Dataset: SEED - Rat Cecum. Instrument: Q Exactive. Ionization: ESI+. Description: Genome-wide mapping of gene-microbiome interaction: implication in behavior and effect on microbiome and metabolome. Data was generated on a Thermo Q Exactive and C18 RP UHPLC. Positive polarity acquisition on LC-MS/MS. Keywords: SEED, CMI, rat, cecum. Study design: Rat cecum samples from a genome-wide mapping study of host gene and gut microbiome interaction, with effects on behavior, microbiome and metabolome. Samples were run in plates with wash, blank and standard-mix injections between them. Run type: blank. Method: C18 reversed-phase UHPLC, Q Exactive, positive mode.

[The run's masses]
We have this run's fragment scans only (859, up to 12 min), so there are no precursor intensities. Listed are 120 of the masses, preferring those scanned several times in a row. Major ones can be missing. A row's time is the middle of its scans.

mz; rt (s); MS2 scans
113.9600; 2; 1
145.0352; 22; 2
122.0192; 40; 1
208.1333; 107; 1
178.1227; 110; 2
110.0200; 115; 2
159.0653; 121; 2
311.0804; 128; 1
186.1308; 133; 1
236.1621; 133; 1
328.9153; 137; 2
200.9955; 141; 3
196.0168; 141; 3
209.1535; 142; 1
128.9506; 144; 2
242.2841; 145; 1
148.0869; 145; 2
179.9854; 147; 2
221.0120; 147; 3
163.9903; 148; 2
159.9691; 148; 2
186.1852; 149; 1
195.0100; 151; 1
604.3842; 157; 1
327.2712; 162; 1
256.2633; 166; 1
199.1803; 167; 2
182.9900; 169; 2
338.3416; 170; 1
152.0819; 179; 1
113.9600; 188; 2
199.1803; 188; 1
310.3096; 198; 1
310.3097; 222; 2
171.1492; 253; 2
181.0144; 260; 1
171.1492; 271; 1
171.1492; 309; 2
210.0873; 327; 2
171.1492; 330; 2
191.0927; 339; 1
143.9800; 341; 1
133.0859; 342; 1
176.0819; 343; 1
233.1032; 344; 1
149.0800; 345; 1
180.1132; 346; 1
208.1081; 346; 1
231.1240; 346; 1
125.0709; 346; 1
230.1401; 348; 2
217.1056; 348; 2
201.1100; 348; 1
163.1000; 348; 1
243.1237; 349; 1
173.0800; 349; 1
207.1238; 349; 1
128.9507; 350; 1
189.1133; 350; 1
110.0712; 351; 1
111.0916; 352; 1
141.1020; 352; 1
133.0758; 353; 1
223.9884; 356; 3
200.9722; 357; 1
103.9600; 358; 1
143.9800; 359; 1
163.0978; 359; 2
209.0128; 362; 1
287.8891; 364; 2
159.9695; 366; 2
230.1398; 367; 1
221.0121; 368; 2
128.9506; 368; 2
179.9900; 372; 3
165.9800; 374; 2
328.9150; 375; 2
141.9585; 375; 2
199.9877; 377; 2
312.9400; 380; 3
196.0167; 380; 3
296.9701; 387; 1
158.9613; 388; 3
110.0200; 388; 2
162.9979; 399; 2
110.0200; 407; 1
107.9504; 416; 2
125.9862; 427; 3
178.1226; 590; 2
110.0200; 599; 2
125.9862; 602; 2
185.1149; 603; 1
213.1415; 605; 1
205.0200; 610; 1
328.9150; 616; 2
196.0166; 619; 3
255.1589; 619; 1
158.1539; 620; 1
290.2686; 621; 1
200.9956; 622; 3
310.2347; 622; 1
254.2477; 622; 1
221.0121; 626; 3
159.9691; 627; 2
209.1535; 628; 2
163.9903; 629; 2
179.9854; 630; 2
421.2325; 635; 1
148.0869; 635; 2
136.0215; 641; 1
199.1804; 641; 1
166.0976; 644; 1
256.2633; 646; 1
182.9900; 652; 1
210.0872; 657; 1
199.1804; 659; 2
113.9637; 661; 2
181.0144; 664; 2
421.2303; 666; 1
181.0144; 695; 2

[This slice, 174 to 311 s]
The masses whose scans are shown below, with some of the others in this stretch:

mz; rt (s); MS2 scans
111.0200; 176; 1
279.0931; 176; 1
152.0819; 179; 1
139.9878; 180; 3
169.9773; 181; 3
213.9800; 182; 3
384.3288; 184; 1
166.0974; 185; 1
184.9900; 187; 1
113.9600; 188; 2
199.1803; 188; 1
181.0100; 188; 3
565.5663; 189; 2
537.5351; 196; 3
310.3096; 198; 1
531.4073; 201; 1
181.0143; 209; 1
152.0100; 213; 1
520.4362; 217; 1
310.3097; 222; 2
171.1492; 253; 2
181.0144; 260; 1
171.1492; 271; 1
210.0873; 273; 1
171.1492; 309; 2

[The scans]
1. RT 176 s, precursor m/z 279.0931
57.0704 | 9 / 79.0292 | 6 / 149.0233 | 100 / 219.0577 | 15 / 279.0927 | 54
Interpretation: Tentative composition C8H15N4O7+.

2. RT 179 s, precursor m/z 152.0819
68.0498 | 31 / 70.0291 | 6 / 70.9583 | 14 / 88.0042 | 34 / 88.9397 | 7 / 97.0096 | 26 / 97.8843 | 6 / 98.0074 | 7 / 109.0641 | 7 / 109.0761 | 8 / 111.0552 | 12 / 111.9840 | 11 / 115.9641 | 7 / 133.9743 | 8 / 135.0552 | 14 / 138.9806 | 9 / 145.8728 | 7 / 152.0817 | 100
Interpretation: Composition C7H10N3O+; not identified further. A better scan would help confirm this.

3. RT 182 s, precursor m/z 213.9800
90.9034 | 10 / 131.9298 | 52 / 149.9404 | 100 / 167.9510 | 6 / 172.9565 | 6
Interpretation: Reads as inorganic or metal-containing ion.

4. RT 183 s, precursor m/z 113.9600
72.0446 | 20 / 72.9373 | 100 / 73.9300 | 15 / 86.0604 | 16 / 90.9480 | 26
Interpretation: Reads as inorganic or metal-containing ion.

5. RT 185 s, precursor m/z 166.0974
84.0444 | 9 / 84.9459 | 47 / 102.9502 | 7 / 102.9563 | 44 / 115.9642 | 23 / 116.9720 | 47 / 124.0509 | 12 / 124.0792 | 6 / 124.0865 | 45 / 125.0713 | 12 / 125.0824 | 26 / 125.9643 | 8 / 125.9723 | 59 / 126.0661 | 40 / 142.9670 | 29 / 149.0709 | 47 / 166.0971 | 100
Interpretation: Composition C8H12N3O+; not identified further.

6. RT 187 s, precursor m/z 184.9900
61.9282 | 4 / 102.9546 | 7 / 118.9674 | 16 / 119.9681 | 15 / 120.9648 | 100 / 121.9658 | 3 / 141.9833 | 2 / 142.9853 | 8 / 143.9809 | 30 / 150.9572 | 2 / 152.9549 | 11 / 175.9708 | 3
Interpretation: Reads as inorganic or metal-containing ion.

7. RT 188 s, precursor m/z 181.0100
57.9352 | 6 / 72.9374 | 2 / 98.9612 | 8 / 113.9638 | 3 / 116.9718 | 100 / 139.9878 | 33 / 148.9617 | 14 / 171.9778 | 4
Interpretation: Reads as inorganic or metal-containing ion.

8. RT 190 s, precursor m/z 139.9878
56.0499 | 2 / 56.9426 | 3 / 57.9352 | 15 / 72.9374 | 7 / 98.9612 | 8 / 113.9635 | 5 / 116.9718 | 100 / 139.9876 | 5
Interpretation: Reads as inorganic or metal-containing ion.

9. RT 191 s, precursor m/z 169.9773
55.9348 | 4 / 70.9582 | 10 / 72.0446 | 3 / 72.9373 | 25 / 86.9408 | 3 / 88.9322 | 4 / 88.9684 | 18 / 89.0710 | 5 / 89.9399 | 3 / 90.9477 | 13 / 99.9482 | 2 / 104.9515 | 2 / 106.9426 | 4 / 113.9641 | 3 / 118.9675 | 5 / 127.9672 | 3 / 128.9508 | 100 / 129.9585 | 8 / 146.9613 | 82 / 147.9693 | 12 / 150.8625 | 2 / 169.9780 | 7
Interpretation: Reads as inorganic or metal-containing ion.

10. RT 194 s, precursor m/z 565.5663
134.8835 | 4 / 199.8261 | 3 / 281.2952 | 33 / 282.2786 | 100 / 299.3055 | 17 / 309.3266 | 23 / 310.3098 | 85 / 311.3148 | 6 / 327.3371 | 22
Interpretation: Ion C36H73N2O2+, likely [M+H]+ of C36H72N2O2; structure open.
Peak assignments: m/z 281.2952 C18H37N2+ | m/z 282.2786 C18H36NO+ | m/z 299.3055 C18H39N2O+ | m/z 309.3266 C20H41N2+ | m/z 310.3098 C20H40NO+ | m/z 327.3371 C20H43N2O+
Candidates for C36H72N2O2 [M+H]+, with the chance of each: 56% N-[2-(hexadecanoylamino)ethyl]octadecanamide, CCCCCCCCCCCCCCCCCC(=O)NCCNC(=O)CCCCCCCCCCCCCCC | 44% none of these

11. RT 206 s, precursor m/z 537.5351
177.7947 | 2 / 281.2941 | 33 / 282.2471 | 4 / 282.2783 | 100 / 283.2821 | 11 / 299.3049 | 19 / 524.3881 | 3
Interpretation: Ion C34H69N2O2+, likely [M+H]+ of C34H68N2O2; structure open.
Peak assignments: m/z 281.2941 C18H37N2+ | m/z 282.2783 C18H36NO+ | m/z 299.3049 C18H39N2O+
Candidates for C34H68N2O2 [M+H]+, with the chance of each: 58% N-[2-(hexadecanoylamino)ethyl]hexadecanamide, CCCCCCCCCCCCCCCC(=O)NCCNC(=O)CCCCCCCCCCCCCCC | 42% none of these

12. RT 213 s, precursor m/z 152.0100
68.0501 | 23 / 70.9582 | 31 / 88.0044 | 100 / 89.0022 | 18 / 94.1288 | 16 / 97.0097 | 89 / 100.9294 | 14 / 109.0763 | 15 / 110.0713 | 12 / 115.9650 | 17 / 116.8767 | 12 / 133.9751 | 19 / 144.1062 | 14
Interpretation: No confident match or formula.

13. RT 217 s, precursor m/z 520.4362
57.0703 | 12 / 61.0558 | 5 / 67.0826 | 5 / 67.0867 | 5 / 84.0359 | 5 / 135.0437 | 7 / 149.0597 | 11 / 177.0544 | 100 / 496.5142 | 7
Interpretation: Ion C32H58NO4+, likely [M+NH4]+ of C32H54O4; structure open.
Peak assignments: m/z 57.0703 C4H9+ | m/z 135.0437 C8H7O2+ | m/z 149.0597 C9H9O2+ | m/z 177.0544 C10H9O3+

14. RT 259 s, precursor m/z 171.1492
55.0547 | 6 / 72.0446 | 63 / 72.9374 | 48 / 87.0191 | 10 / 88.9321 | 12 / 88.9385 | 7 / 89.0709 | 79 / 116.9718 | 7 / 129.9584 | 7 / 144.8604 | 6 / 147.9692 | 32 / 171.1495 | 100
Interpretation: Ion C9H19N2O+, likely [M+H]+ of C9H18N2O; structure open.
Peak assignments: m/z 55.0547 C4H7+ | m/z 72.0446 C3H6NO+ | m/z 89.0709 C3H9N2O+ | m/z 171.1495 precursor
Candidates for C9H18N2O [M+H]+, with the chance of each: 45% 3-Cyclohexyl-1,1-dimethylurea, CN(C)C(=O)NC1CCCCC1 | 55% none of these

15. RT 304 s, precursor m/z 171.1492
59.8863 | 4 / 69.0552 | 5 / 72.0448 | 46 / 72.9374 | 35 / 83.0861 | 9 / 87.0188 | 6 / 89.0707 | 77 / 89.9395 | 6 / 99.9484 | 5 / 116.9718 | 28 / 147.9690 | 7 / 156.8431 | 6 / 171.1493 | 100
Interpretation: Ion C9H19N2O+, likely [M+H]+ of C9H18N2O; structure open.
Peak assignments: m/z 72.0448 C3H6NO+ | m/z 83.0861 C6H11+ | m/z 89.0707 C3H9N2O+ | m/z 171.1493 precursor
Candidates for C9H18N2O [M+H]+, with the chance of each: 45% 3-Cyclohexyl-1,1-dimethylurea, CN(C)C(=O)NC1CCCCC1 | 55% none of these

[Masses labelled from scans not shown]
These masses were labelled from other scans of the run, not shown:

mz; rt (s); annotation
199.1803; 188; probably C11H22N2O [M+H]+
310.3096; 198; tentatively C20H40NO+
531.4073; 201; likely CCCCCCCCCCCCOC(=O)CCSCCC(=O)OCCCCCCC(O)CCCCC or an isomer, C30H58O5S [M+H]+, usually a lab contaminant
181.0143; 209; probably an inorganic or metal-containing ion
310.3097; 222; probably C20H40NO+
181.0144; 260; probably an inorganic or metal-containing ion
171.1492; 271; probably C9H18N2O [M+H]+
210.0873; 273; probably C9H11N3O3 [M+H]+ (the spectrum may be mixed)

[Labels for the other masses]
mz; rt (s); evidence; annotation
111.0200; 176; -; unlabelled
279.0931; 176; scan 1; tentatively C8H15N4O7+
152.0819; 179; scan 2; probably C7H10N3O+
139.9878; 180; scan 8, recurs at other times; probably an inorganic or metal-containing ion (perhaps background, or a peak's tail)
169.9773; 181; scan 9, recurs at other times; probably an inorganic or metal-containing ion (perhaps background, or a peak's tail)
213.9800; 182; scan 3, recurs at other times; probably an inorganic or metal-containing ion (perhaps background, or a peak's tail)
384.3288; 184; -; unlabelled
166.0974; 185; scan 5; probably C8H12N3O+
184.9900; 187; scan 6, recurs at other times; probably an inorganic or metal-containing ion (perhaps background, or a peak's tail)
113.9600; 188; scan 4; probably an inorganic or metal-containing ion
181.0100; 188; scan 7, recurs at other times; probably an inorganic or metal-containing ion (perhaps background, or a peak's tail)
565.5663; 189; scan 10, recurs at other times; probably C36H72N2O2 [M+H]+ (perhaps background, or a peak's tail)
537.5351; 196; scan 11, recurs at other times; probably C34H68N2O2 [M+H]+ (perhaps background, or a peak's tail)
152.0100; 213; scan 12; unlabelled
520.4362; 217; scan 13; probably C32H54O4 [M+NH4]+
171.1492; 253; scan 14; probably C9H18N2O [M+H]+
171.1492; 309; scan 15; probably C9H18N2O [M+H]+